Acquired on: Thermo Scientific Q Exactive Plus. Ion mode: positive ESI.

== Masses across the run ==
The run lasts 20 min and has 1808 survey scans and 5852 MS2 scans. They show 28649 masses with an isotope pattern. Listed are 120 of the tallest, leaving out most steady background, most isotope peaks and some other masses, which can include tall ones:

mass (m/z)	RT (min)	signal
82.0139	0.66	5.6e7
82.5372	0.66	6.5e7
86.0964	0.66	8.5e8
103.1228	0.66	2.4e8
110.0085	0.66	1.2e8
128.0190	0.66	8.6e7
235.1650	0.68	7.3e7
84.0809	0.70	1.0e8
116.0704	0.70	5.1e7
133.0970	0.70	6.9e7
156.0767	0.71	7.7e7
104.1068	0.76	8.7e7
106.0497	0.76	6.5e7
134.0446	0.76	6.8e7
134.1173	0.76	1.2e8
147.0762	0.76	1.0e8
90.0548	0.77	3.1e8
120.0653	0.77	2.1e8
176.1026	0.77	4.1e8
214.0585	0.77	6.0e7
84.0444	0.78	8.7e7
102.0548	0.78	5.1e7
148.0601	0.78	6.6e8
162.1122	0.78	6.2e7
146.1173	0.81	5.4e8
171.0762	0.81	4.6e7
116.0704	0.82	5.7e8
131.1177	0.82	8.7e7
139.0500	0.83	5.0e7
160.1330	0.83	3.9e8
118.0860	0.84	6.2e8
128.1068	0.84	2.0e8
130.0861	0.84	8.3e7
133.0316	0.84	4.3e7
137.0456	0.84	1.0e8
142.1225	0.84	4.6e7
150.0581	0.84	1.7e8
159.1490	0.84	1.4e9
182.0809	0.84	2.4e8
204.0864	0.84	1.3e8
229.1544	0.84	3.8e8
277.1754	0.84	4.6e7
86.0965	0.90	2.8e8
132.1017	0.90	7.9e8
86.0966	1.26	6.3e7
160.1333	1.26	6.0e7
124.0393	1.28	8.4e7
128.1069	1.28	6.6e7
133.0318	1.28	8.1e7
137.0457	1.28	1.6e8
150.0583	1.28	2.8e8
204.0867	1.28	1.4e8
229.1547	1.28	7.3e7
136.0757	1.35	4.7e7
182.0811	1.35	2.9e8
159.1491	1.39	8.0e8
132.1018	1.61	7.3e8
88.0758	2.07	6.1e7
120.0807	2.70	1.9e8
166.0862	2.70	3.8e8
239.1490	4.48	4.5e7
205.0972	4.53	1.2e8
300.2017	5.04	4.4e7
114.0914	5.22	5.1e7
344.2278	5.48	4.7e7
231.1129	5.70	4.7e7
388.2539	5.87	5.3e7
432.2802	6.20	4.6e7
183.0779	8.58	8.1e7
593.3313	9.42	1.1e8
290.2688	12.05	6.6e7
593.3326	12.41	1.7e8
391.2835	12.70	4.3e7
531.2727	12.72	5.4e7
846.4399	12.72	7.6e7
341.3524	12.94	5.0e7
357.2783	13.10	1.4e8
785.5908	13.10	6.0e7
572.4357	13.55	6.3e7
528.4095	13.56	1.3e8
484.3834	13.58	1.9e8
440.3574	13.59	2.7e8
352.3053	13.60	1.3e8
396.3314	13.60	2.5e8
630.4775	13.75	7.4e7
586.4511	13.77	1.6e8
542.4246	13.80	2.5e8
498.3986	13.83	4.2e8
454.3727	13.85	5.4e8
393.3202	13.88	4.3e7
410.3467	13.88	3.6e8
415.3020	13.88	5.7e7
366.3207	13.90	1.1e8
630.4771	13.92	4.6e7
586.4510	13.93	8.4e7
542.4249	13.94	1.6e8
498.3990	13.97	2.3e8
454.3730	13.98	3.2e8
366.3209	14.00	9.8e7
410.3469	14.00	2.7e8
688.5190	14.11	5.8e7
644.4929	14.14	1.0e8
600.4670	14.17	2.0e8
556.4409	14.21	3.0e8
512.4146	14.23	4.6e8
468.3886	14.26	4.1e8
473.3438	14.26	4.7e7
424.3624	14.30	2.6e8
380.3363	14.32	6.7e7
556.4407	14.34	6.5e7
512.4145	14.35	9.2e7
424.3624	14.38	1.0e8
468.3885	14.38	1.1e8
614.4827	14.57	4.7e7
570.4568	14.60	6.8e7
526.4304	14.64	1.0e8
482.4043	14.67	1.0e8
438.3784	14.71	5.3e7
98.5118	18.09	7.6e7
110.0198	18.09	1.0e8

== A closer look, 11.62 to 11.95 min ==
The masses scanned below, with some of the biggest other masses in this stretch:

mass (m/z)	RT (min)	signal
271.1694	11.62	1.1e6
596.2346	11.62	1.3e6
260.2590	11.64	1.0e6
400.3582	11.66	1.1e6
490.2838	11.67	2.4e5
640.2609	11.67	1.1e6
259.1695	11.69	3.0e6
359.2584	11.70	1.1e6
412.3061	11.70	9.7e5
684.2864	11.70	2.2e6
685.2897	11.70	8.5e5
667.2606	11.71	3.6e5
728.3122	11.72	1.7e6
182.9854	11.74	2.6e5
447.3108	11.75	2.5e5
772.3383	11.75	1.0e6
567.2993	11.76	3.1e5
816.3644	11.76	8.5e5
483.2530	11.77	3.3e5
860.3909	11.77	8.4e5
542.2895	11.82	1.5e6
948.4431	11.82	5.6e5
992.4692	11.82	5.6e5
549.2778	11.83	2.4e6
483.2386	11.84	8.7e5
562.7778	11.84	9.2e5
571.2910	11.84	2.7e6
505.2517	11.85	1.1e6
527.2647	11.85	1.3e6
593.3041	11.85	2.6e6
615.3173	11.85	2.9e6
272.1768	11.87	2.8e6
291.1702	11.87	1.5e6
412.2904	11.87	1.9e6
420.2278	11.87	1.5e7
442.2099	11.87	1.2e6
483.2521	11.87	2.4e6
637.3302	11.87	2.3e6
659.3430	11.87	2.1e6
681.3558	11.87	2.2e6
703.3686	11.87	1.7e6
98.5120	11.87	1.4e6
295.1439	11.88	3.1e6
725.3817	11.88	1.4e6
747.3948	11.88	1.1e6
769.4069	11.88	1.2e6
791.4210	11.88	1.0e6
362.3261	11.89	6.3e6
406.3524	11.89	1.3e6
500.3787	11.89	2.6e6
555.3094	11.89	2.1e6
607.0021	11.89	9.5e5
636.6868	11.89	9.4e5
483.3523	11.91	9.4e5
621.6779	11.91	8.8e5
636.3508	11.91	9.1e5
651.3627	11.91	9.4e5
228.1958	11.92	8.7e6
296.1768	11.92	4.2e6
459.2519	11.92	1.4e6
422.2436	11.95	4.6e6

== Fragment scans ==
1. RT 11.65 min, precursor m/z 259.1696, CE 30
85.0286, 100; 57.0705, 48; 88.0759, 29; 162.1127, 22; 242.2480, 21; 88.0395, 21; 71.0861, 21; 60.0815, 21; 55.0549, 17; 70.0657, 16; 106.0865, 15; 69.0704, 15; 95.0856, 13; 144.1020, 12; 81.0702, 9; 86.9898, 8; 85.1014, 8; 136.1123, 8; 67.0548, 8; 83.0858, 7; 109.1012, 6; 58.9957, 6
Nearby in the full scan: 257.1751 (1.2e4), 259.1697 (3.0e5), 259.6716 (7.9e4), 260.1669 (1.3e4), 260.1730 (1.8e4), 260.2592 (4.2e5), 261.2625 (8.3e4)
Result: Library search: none. No formula scored well. Low-mass fragments fit 136.1123 C9H14N+, 109.1012 C8H13+, 95.0856 C7H11+, 85.1014 C6H13+, 85.0286 C4H5O2+, 83.0858 C6H11+, 81.0702 C6H9+, 71.0861 C5H11+, 70.0657 C4H8N+, 69.0704 C5H9+, 67.0548 C5H7+, 57.0705 C4H9+. Often a marker: 85.0286 (the acylcarnitine marker), 70.0657 (proline immonium); isomers are possible.

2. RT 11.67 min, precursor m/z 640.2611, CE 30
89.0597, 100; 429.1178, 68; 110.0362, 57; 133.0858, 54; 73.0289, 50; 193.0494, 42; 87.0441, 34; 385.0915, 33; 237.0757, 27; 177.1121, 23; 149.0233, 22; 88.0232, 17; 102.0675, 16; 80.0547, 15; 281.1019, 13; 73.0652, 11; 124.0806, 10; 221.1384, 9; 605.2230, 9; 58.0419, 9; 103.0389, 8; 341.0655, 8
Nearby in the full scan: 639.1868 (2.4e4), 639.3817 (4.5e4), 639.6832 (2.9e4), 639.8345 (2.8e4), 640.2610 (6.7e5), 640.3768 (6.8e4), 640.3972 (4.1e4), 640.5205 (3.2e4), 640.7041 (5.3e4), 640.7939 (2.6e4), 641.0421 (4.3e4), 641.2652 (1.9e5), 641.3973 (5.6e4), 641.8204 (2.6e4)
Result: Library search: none. No formula scored well. Low-mass fragments fit 133.0858 C6H13O3+, 103.0389 C4H7O3+, 89.0597 C4H9O2+, 87.0441 C4H7O2+, 73.0652 C4H9O+, 73.0289 C3H5O2+. Often a marker: 133.0858 (polyethylene glycol unit), 89.0597 (polyethylene glycol unit); isomers are possible.

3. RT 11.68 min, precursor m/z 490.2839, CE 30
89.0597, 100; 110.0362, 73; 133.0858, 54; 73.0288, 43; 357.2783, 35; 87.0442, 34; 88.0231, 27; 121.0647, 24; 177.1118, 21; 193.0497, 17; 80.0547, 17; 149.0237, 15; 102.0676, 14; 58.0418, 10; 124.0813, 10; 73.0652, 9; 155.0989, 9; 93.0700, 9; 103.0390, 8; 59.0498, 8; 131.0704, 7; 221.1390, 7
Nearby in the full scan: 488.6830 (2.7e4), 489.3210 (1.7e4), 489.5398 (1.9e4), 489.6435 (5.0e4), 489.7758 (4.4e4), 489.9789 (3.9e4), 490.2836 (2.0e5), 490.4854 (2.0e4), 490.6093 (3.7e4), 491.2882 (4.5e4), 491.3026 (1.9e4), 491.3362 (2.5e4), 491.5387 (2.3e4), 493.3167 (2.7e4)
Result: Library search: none. Ranked ion formulas (unconfirmed): C24H46NO5P2+, score 0.23. Low-mass fragments fit 133.0858 C6H13O3+, 131.0704 C6H11O3+, 121.0647 C8H9O+, 103.0390 C4H7O3+, 93.0700 C7H9+, 89.0597 C4H9O2+, 87.0442 C4H7O2+, 73.0652 C4H9O+, 73.0288 C3H5O2+, 59.0498 C3H7O+. Often a marker: 133.0858 (polyethylene glycol unit), 89.0597 (polyethylene glycol unit); isomers are possible. The spectrum may be mixed.

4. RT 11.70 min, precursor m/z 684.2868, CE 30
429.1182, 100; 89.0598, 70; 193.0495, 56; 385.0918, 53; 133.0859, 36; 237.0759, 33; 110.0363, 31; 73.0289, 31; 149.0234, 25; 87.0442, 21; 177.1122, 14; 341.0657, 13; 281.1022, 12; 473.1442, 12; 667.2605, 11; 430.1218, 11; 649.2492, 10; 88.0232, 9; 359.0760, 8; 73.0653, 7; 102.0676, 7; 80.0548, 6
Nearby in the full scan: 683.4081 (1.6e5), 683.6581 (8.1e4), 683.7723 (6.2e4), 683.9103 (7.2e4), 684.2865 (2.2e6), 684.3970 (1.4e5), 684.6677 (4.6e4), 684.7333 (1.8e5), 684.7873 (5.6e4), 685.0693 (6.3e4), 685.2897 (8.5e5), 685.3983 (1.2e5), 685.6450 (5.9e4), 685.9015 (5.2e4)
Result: Ion formula probably C32H46NO15+. Estimated probability 0.68.
Annotated peaks:
  667.2605 = C32H43O15+ (NH3 lost)
  649.2492 = C32H41O14+ (H2O + NH3 lost)
  359.0760 = C18H15O8+
  341.0657 = C18H13O7+
  281.1022 = C14H17O6+
  237.0759 = C12H13O5+
  193.0495 = C10H9O4+
  177.1122 = C8H17O4+
  149.0234 = C8H5O3+
  133.0859 = C6H13O3+
  110.0363 = C6H6O2+•
  89.0598 = C4H9O2+
  87.0442 = C4H7O2+
  73.0653 = C4H9O+
  73.0289 = C3H5O2+

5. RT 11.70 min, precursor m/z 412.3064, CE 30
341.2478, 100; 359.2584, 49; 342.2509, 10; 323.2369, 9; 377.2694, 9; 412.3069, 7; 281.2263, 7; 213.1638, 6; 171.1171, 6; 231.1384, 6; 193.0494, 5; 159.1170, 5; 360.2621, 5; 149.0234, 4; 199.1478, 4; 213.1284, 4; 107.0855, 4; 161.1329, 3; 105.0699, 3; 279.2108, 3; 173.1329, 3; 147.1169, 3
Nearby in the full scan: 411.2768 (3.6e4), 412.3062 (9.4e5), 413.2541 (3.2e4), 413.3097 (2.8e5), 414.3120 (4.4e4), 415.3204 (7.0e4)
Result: [M+NH4]+ of C23H38O5; best candidate, uncertain: Norcholic acid, CC(CC(=O)O)C1CCC2C3C(O)CC4CC(O)CCC4(C)C3CC(O)C12C. Estimated probability 0.53. Class: Steroids and steroid derivatives.
Annotated peaks:
  412.3069 = C23H42NO5+ (precursor)
  377.2694 = C23H37O4+ (H2O + NH3 lost)
  359.2584 = C23H35O3+ (2 H2O + NH3 lost)
  341.2478 = C23H33O2+
  323.2369 = C23H31O+
  281.2263 = C21H29+
  213.1638 = C16H21+
  199.1478 = C15H19+
  193.0494 = C10H9O4+
  171.1171 = C13H15+
  159.1170 = C12H15+
  149.0234 = C8H5O3+
Chance of each structure for C23H38O5 [M+NH4]+:
  Norcholic acid, CC(CC(=O)O)C1CCC2C3C(O)CC4CC(O)CCC4(C)C3CC(O)C12C 53%
  CC(CCC(=O)O)C1CCC2C1C(O)CC1C2C(O)CC2CC(O)CCC21C 8%
  CC(CCC(=O)O)C1CCC2C3C(O)CC4CC(O)CCC4C3CC(O)C12C 5%
  Noravicholic acid, CC(CC(=O)O)C1C(O)CC2C3C(O)CC4CC(O)CCC4(C)C3CCC21C 4%
  CC(CCC(=O)O)C1C(O)CC2C1CCC1C2C(O)CC2CC(O)CCC21C 4%
  something else 26%

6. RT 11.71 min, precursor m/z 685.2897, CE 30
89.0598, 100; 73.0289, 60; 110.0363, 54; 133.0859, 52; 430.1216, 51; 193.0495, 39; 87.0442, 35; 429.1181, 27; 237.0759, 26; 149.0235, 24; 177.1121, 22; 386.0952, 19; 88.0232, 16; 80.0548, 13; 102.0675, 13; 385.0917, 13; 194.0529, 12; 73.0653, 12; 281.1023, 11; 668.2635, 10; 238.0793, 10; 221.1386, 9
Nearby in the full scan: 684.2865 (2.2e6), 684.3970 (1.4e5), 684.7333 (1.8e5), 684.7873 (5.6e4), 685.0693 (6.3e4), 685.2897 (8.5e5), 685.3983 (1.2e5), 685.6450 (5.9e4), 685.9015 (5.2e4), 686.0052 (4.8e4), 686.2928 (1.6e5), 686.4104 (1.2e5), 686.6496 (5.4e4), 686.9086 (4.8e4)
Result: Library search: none. No formula scored well. Precursor loses NH3 to 668.2635. Low-mass fragments fit 133.0859 C6H13O3+, 89.0598 C4H9O2+, 87.0442 C4H7O2+, 73.0653 C4H9O+, 73.0289 C3H5O2+. Often a marker: 133.0859 (polyethylene glycol unit), 89.0598 (polyethylene glycol unit); isomers are possible.

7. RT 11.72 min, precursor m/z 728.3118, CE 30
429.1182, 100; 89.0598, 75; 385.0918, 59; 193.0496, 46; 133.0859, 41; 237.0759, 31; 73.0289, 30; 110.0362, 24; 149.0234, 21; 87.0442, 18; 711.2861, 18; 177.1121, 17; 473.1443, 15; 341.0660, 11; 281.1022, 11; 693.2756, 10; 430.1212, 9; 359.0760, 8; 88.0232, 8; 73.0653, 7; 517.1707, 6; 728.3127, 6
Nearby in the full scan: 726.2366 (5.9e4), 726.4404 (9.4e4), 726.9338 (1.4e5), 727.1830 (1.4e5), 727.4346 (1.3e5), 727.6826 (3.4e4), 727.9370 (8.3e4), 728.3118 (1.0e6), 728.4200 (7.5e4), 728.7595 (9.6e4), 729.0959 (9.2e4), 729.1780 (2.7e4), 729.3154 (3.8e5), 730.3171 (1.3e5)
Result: C34H50NO16+; most likely C34H46O16 as [M+NH4]+. No structure assigned. Estimated probability 0.85.
Annotated peaks:
  728.3127 = C34H50NO16+ (precursor)
  711.2861 = C34H47O16+ (NH3 lost)
  693.2756 = C34H45O15+ (H2O + NH3 lost)
  385.0918 = C20H17O8+
  359.0760 = C18H15O8+
  341.0660 = C18H13O7+
  281.1022 = C14H17O6+
  237.0759 = C12H13O5+
  193.0496 = C10H9O4+
  177.1121 = C8H17O4+
  149.0234 = C8H5O3+
  133.0859 = C6H13O3+
  110.0362 = C6H6O2+•
  89.0598 = C4H9O2+
  87.0442 = C4H7O2+
  73.0653 = C4H9O+
  73.0289 = C3H5O2+
Chance of each structure for C34H46O16 [M+NH4]+:
  O=C(OCCOCCOCCOCCO)c1ccc(C(=O)OCCOC(=O)c2ccc(C(=O)OCCOCCOCCOCCO)cc2)cc1 (in silico) 12%
  O=C(OCCOCCOCCOCCO)c1cccc(C(=O)OCCOC(=O)c2cccc(C(=O)OCCOCCOCCOCCO)c2)c1 (in silico) 3%
  something else 85%

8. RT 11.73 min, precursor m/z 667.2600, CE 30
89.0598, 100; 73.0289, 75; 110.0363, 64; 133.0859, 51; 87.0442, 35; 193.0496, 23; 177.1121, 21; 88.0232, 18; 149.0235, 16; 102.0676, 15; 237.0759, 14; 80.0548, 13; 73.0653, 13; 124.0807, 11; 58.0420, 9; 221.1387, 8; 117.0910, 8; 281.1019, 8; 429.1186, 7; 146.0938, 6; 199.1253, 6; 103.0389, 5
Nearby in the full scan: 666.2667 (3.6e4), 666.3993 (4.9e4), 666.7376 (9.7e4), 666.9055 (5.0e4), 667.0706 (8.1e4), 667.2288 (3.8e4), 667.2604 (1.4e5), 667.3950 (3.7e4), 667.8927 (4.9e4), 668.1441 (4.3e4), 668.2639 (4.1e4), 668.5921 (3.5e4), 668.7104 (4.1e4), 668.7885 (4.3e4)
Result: Appears at about the same time as scan 4, which has this ion among its fragments, so it may be a piece formed before the scan. Going by this scan only: Ion formula probably C32H43O15+. Estimated probability 0.52. The spectrum may be mixed.
Annotated peaks:
  429.1186 = C22H21O9+
  281.1019 = C14H17O6+
  237.0759 = C12H13O5+
  221.1387 = C10H21O5+
  193.0496 = C10H9O4+
  177.1121 = C8H17O4+
  149.0235 = C8H5O3+
  133.0859 = C6H13O3+
  117.0910 = C6H13O2+
  110.0363 = C6H6O2+•
  103.0389 = C4H7O3+
  89.0598 = C4H9O2+
  87.0442 = C4H7O2+
  73.0653 = C4H9O+
  73.0289 = C3H5O2+

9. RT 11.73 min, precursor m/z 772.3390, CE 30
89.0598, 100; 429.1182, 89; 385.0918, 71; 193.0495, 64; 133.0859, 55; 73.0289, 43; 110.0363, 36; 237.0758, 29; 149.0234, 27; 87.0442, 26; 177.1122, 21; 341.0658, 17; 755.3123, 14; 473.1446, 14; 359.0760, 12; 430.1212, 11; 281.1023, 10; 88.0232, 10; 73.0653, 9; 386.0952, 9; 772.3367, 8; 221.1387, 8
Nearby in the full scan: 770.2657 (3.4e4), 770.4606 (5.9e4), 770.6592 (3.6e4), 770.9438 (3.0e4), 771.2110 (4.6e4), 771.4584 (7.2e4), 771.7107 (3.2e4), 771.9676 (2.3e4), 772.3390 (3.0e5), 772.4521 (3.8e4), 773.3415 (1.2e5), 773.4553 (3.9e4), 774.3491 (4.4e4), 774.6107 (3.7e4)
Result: C36H54NO17+; most likely C36H50O17 as [M+NH4]+. No structure assigned. Estimated probability 0.77.
Annotated peaks:
  772.3367 = C36H54NO17+ (precursor)
  755.3123 = C36H51O17+ (NH3 lost)
  385.0918 = C20H17O8+
  359.0760 = C18H15O8+
  341.0658 = C18H13O7+
  281.1023 = C14H17O6+
  237.0758 = C12H13O5+
  221.1387 = C10H21O5+
  193.0495 = C10H9O4+
  177.1122 = C8H17O4+
  149.0234 = C8H5O3+
  133.0859 = C6H13O3+
  110.0363 = C6H6O2+•
  89.0598 = C4H9O2+
  87.0442 = C4H7O2+
  73.0653 = C4H9O+
  73.0289 = C3H5O2+

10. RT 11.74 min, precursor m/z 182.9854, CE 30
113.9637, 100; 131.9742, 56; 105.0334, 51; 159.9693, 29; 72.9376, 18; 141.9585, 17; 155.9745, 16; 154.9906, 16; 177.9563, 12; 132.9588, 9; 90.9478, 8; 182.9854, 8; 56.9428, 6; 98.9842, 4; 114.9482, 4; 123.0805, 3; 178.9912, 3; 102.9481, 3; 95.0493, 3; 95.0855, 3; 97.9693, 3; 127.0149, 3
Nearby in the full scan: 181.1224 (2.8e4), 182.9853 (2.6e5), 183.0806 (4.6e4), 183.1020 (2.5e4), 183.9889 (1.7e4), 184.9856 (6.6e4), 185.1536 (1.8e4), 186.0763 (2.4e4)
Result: Likely inorganic or metal-containing ion. Estimated probability 0.80.

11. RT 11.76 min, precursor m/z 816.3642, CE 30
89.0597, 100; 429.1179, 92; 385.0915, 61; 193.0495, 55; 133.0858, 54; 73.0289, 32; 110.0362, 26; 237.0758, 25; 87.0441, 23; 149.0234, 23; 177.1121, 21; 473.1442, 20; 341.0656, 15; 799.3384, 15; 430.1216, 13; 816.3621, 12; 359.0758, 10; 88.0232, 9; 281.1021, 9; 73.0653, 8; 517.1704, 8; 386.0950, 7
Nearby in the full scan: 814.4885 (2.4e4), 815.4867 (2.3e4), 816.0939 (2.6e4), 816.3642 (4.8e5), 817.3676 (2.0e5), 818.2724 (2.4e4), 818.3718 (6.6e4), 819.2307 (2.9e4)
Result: C38H58NO18+; most likely C38H54O18 as [M+NH4]+. No structure assigned. Estimated probability 0.77.
Annotated peaks:
  816.3621 = C38H58NO18+ (precursor)
  799.3384 = C38H55O18+ (NH3 lost)
  429.1179 = C22H21O9+
  385.0915 = C20H17O8+
  359.0758 = C18H15O8+
  341.0656 = C18H13O7+
  281.1021 = C14H17O6+
  237.0758 = C12H13O5+
  193.0495 = C10H9O4+
  177.1121 = C8H17O4+
  149.0234 = C8H5O3+
  133.0858 = C6H13O3+
  110.0362 = C6H6O2+•
  89.0597 = C4H9O2+
  87.0441 = C4H7O2+
  73.0653 = C4H9O+
  73.0289 = C3H5O2+

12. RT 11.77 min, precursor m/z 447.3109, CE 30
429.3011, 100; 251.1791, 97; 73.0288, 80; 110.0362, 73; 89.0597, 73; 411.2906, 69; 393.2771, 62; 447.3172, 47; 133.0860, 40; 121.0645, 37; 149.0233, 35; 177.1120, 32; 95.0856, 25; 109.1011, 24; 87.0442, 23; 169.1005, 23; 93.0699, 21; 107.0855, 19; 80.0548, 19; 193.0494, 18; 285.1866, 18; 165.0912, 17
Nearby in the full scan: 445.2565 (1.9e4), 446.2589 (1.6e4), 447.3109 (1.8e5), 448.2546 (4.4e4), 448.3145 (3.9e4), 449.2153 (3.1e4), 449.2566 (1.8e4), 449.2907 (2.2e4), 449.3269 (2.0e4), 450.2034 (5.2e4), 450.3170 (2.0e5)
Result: [M+H]+ of C27H42O5; best candidate, uncertain: CC(CCC(=O)O)C1CCC2(C)C3C(=O)CC4C(C)(C)C(O)CCC4(C)C3C(=O)CC12C. Estimated probability 0.50.
Annotated peaks:
  429.3011 = C27H41O4+ (H2O lost)
  411.2906 = C27H39O3+ (2 H2O lost)
  193.0494 = C10H9O4+
  169.1005 = C13H13+
  165.0912 = C10H13O2+
  149.0233 = C8H5O3+
  121.0645 = C8H9O+
  110.0362 = C6H6O2+•
  109.1011 = C8H13+
  107.0855 = C8H11+
  95.0856 = C7H11+
  93.0699 = C7H9+
  87.0442 = C4H7O2+
  73.0288 = C3H5O2+
Chance of each structure for C27H42O5 [M+H]+:
  CC(CCC(=O)O)C1CCC2(C)C3C(=O)CC4C(C)(C)C(O)CCC4(C)C3C(=O)CC12C 50%
  something else 50%

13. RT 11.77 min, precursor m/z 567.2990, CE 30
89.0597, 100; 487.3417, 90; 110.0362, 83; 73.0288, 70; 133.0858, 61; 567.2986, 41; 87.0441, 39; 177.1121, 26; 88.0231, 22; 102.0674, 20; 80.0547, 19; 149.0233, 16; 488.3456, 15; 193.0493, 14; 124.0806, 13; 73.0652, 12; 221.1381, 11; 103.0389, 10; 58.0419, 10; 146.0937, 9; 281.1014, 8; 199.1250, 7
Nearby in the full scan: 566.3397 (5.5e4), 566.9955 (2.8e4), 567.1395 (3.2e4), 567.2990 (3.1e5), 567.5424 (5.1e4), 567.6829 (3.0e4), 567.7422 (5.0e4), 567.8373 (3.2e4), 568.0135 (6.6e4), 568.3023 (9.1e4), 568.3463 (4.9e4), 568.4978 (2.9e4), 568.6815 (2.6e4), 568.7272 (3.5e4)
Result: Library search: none. Ranked ion formulas (unconfirmed): C30H47O8S+, score 0.44. Precursor loses SO3 to 487.3417. Low-mass fragments fit 133.0858 C6H13O3+, 103.0389 C4H7O3+, 89.0597 C4H9O2+, 87.0441 C4H7O2+, 73.0652 C4H9O+, 73.0288 C3H5O2+. Often a marker: 133.0858 (polyethylene glycol unit), 89.0597 (polyethylene glycol unit); isomers are possible. The spectrum may be mixed.

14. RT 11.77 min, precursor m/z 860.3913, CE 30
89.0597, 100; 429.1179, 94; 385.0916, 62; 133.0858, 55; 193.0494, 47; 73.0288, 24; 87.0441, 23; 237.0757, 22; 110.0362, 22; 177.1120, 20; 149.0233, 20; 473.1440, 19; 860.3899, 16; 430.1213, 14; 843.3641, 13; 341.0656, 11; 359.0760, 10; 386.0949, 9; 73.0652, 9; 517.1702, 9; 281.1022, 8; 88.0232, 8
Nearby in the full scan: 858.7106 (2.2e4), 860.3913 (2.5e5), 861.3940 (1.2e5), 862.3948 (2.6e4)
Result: C40H62NO19+; most likely C40H58O19 as [M+NH4]+. No structure assigned. Estimated probability 0.75.
Annotated peaks:
  860.3899 = C40H62NO19+ (precursor)
  843.3641 = C40H59O19+ (NH3 lost)
  473.1440 = C24H25O10+
  429.1179 = C22H21O9+
  385.0916 = C20H17O8+
  359.0760 = C18H15O8+
  341.0656 = C18H13O7+
  281.1022 = C14H17O6+
  237.0757 = C12H13O5+
  193.0494 = C10H9O4+
  177.1120 = C8H17O4+
  149.0233 = C8H5O3+
  133.0858 = C6H13O3+
  110.0362 = C6H6O2+•
  89.0597 = C4H9O2+
  87.0441 = C4H7O2+
  73.0652 = C4H9O+
  73.0288 = C3H5O2+

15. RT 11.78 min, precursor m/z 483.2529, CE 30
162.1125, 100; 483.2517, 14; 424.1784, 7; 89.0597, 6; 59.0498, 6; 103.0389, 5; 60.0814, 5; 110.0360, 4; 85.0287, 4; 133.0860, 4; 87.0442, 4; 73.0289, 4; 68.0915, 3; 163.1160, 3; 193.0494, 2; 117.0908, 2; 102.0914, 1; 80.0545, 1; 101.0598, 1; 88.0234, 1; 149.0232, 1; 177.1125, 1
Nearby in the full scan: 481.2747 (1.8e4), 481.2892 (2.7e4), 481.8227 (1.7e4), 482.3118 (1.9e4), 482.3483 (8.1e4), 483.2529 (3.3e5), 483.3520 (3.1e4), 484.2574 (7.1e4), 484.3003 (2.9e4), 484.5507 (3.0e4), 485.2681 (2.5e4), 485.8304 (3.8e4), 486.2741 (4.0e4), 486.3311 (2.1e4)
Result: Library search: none. No formula scored well. Low-mass fragments fit 162.1125 C7H16NO3+, 103.0389 C4H7O3+, 89.0597 C4H9O2+, 59.0498 C3H7O+.

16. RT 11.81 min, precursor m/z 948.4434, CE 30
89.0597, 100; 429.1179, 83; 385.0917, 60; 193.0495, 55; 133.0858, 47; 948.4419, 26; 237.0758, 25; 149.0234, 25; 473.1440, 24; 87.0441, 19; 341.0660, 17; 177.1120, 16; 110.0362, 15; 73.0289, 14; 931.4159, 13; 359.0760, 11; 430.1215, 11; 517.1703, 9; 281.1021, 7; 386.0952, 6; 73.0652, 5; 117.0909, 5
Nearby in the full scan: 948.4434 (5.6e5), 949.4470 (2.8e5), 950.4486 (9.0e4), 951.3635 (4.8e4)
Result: C44H70NO21+; most likely C44H66O21 as [M+NH4]+. No structure assigned. Estimated probability 0.78.
Annotated peaks:
  948.4419 = C44H70NO21+ (precursor)
  931.4159 = C44H67O21+ (NH3 lost)
  517.1703 = C26H29O11+
  473.1440 = C24H25O10+
  429.1179 = C22H21O9+
  385.0917 = C20H17O8+
  359.0760 = C18H15O8+
  341.0660 = C18H13O7+
  281.1021 = C14H17O6+
  237.0758 = C12H13O5+
  193.0495 = C10H9O4+
  177.1120 = C8H17O4+
  149.0234 = C8H5O3+
  133.0858 = C6H13O3+
  117.0909 = C6H13O2+
  110.0362 = C6H6O2+•
  89.0597 = C4H9O2+
  87.0441 = C4H7O2+
  73.0652 = C4H9O+
  73.0289 = C3H5O2+

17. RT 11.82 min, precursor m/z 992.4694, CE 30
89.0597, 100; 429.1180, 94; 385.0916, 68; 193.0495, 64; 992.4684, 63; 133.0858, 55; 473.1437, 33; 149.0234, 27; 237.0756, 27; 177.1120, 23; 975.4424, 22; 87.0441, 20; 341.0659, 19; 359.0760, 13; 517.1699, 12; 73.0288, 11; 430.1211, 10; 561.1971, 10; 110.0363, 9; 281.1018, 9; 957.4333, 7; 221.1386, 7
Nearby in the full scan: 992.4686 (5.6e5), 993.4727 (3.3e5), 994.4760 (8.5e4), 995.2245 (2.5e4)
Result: C46H74NO22+; most likely C46H70O22 as [M+NH4]+. No structure assigned. Estimated probability 0.80.
Annotated peaks:
  992.4684 = C46H74NO22+ (precursor)
  975.4424 = C46H71O22+ (NH3 lost)
  957.4333 = C46H69O21+ (H2O + NH3 lost)
  517.1699 = C26H29O11+
  473.1437 = C24H25O10+
  429.1180 = C22H21O9+
  385.0916 = C20H17O8+
  359.0760 = C18H15O8+
  341.0659 = C18H13O7+
  281.1018 = C14H17O6+
  237.0756 = C12H13O5+
  221.1386 = C10H21O5+
  193.0495 = C10H9O4+
  177.1120 = C8H17O4+
  149.0234 = C8H5O3+
  133.0858 = C6H13O3+
  89.0597 = C4H9O2+
  87.0441 = C4H7O2+
  73.0288 = C3H5O2+

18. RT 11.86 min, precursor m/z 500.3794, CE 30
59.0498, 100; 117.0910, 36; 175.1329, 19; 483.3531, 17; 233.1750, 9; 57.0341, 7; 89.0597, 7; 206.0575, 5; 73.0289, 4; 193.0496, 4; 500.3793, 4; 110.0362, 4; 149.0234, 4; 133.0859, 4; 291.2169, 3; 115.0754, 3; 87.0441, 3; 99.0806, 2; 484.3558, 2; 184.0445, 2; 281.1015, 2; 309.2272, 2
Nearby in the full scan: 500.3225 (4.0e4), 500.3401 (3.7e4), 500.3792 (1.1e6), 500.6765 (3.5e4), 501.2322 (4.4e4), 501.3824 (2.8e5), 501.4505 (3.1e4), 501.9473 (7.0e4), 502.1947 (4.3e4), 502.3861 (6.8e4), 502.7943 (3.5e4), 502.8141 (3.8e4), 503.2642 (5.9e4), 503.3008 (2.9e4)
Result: [M+NH4]+ of C24H50O9; best candidate, uncertain: PPG (8), CC(O)COC(C)COC(C)COC(C)COC(C)COC(C)COC(C)COC(C)CO. Estimated probability 0.70. Class: Organooxygen compounds.
Annotated peaks:
  500.3793 = C24H54NO9+ (precursor)
  483.3531 = C24H51O9+ (NH3 lost)
  233.1750 = C12H25O4+
  175.1329 = C9H19O3+
  117.0910 = C6H13O2+
  89.0597 = C4H9O2+
  73.0289 = C3H5O2+
  59.0498 = C3H7O+
  57.0341 = C3H5O+
Chance of each structure for C24H50O9 [M+NH4]+:
  PPG (8), CC(O)COC(C)COC(C)COC(C)COC(C)COC(C)COC(C)COC(C)CO 70%
  CC(O)COC(C)COC(C)COC(C)COCC(C)OCC(C)OCC(C)OCC(C)O 6%
  something else 24%

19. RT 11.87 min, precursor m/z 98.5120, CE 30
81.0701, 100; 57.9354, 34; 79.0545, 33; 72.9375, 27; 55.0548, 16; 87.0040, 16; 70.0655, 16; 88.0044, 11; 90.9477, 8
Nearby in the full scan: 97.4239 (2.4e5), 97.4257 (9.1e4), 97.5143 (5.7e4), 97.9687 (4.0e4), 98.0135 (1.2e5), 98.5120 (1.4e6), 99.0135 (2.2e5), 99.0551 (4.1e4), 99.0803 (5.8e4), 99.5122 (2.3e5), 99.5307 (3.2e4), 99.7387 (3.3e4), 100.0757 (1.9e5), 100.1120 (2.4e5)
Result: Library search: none. No formula scored well.

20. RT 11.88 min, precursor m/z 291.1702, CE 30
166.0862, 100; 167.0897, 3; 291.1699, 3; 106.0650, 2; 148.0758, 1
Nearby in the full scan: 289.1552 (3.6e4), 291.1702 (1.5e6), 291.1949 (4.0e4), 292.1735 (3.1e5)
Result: Ion formula probably C16H23N2O3+. Estimated probability 0.64. Class: Benzene and substituted derivatives.
Annotated peaks:
  291.1699 = C16H23N2O3+ (precursor)
  166.0862 = C9H12NO2+

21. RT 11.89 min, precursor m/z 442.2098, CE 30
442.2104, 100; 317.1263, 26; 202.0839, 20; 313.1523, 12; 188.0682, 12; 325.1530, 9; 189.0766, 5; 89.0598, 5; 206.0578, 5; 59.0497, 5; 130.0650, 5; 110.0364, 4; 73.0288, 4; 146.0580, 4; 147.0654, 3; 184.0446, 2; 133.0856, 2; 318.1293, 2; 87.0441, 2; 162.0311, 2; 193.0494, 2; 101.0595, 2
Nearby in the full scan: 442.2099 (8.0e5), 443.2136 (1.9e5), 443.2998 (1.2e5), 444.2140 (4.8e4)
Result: C25H29N3NaO3+; most likely C25H29N3O3 as [M+Na]+. No structure assigned. Estimated probability 0.74.
Annotated peaks:
  442.2104 = C25H29N3NaO3+ (precursor)
  325.1530 = C17H22N2NaO3+
  317.1263 = C18H18N2NaO2+
  313.1523 = C16H22N2NaO3+
  206.0578 = C12H9NNaO+
  202.0839 = C10H13NNaO2+
  189.0766 = C9H12NNaO2+•
  188.0682 = C9H11NNaO2+
  146.0580 = C7H9NNaO+
  130.0650 = C9H8N+
  110.0364 = C6H6O2+•
  101.0595 = C5H9O2+
  87.0441 = C4H7O2+
  73.0288 = C3H5O2+
  59.0497 = C3H7O+

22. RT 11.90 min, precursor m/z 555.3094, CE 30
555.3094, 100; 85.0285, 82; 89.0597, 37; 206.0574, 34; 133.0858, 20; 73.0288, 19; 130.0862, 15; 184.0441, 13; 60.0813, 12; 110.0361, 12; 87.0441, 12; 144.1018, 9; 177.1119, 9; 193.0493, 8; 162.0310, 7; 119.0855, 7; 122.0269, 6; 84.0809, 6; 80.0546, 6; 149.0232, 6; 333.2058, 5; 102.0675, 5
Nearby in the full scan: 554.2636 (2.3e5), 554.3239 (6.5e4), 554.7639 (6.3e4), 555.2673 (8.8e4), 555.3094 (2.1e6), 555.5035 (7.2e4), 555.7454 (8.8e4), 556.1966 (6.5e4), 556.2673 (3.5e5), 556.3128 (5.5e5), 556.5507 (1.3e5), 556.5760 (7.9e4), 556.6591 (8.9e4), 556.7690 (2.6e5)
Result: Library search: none. Ranked ion formulas (unconfirmed): C28H47N2O7S+, score 0.22. Low-mass fragments fit 144.1018 C7H14NO2+, 133.0858 C6H13O3+, 130.0862 C6H12NO2+, 119.0855 C9H11+, 89.0597 C4H9O2+, 87.0441 C4H7O2+, 85.0285 C4H5O2+, 84.0809 C5H10N+, 73.0288 C3H5O2+, 60.0813 C3H10N+. Often a marker: 133.0858 (polyethylene glycol unit), 89.0597 (polyethylene glycol unit), 85.0285 (the acylcarnitine marker); isomers are possible.

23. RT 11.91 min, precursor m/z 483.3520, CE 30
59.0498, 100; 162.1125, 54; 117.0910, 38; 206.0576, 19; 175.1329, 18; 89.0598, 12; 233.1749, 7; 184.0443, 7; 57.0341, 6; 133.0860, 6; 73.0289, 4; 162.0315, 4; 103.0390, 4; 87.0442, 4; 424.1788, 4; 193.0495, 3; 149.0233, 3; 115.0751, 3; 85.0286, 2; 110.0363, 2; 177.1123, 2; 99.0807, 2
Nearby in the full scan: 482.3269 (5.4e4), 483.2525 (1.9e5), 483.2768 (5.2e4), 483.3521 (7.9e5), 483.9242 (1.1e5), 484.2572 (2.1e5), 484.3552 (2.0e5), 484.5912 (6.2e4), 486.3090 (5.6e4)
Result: Elutes with scan 18, and together they fit one molecule, C24H50O9, as [M+NH4]+ there and [M+H]+ here. [M+H]+ of C24H50O9; probably PPG (8), CC(O)COC(C)COC(C)COC(C)COC(C)COC(C)COC(C)COC(C)CO or a near isomer. Estimated probability 0.86.
Annotated peaks:
  233.1749 = C12H25O4+
  175.1329 = C9H19O3+
  133.0860 = C6H13O3+
  117.0910 = C6H13O2+
  89.0598 = C4H9O2+
  59.0498 = C3H7O+
  57.0341 = C3H5O+
Chance of each structure for C24H50O9 [M+H]+:
  PPG (8), CC(O)COC(C)COC(C)COC(C)COC(C)COC(C)COC(C)COC(C)CO 46%
  something else 54%

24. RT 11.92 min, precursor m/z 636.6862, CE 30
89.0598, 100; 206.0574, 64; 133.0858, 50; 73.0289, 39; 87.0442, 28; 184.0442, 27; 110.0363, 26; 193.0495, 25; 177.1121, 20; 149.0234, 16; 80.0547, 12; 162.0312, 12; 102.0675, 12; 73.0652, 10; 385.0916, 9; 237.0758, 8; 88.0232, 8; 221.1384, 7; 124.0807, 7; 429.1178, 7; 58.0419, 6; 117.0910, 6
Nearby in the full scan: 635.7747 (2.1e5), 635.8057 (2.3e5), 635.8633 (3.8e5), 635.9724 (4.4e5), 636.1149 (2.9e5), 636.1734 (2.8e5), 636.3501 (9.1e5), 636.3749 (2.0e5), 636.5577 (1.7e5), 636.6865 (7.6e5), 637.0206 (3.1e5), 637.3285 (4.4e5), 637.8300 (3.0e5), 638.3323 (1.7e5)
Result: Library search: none. No formula scored well. Low-mass fragments fit 133.0858 C6H13O3+, 117.0910 C6H13O2+, 89.0598 C4H9O2+, 87.0442 C4H7O2+, 73.0652 C4H9O+, 73.0289 C3H5O2+. Often a marker: 133.0858 (polyethylene glycol unit), 89.0598 (polyethylene glycol unit); isomers are possible. The spectrum may be mixed.

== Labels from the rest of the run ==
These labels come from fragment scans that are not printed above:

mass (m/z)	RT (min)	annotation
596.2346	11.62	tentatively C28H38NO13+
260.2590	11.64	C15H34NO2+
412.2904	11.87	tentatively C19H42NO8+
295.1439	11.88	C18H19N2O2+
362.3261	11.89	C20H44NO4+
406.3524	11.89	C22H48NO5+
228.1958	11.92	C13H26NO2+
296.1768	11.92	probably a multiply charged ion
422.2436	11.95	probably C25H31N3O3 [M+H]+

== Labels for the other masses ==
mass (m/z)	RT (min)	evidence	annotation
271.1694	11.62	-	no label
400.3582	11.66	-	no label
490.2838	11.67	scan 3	no label
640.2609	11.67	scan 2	no label
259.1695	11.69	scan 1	no label
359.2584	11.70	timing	probably [M+H-2H2O]+ of the molecule that gives 412.3061 (tentatively Norcholic acid)
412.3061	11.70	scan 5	tentatively Norcholic acid, C23H38O5 [M+NH4]+
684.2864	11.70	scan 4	tentatively C32H46NO15+
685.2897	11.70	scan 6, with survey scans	probably an isotope peak of 684.2864
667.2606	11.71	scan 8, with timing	C32H43O15+, probably an in-source fragment of the molecule that gives 684.2864 (tentatively C32H46NO15+)
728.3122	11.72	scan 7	probably C34H46O16 [M+NH4]+
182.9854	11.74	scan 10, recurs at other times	probably an inorganic or metal-containing ion (perhaps background, or a peak's tail)
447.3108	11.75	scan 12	tentatively CC(CCC(=O)O)C1CCC2(C)C3C(=O)CC4C(C)(C)C(O)CCC4(C)C3C(=O)CC12C, C27H42O5 [M+H]+
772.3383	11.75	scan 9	probably C36H50O17 [M+NH4]+
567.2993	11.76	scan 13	no label
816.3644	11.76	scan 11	probably C38H54O18 [M+NH4]+
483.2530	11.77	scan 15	no label
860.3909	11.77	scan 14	probably C40H58O19 [M+NH4]+
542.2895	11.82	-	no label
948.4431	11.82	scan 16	probably C44H66O21 [M+NH4]+
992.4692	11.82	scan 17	probably C46H70O22 [M+NH4]+
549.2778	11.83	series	probably a PEG-type polymer or detergent, one of a series 44.026 Da apart in neutral mass
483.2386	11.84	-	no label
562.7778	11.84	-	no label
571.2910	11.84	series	probably a PEG-type polymer or detergent, one of a series 44.026 Da apart in neutral mass
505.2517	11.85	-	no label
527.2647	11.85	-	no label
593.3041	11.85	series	probably a PEG-type polymer or detergent, one of a series 44.026 Da apart in neutral mass
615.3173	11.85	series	probably a PEG-type polymer or detergent, one of a series 44.026 Da apart in neutral mass
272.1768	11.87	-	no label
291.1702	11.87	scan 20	tentatively C16H23N2O3+
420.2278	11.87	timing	probably [M+H]+ of the molecule that gives 442.2099 (C25H29N3O3)
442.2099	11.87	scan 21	probably C25H29N3O3 [M+Na]+
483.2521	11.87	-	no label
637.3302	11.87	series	probably a PEG-type polymer or detergent, one of a series 44.026 Da apart in neutral mass
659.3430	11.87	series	probably a PEG-type polymer or detergent, one of a series 44.026 Da apart in neutral mass
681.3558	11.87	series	probably a PEG-type polymer or detergent, one of a series 44.026 Da apart in neutral mass
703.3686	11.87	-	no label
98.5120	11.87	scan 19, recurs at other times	no label (perhaps background, or a peak's tail)
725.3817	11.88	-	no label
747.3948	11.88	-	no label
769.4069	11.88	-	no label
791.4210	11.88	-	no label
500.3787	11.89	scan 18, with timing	probably [M+NH4]+ of the molecule that gives 483.3523 (likely PPG (8) or an isomer), usually a lab contaminant
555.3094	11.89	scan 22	no label
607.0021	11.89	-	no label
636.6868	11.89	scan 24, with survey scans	probably an isotope peak of 636.3508
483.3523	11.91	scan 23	likely PPG (8) or an isomer, C24H50O9 [M+H]+, usually a lab contaminant
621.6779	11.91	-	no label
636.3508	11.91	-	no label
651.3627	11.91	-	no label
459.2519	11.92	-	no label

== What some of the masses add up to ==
- At 11.70 min, 2 masses probably come from one molecule, tentatively Norcholic acid (C23H38O5): 412.3061 [M+NH4]+ and 359.2584 [M+H-2H2O]+.
- At 11.87 min, 2 masses probably come from one molecule, C25H29N3O3: 442.2099 [M+Na]+ and 420.2278 [M+H]+.
- At 11.91 min, 2 masses probably come from one molecule, likely PPG (8) or an isomer (C24H50O9), usually a lab contaminant: 483.3523 [M+H]+ and 500.3787 [M+NH4]+.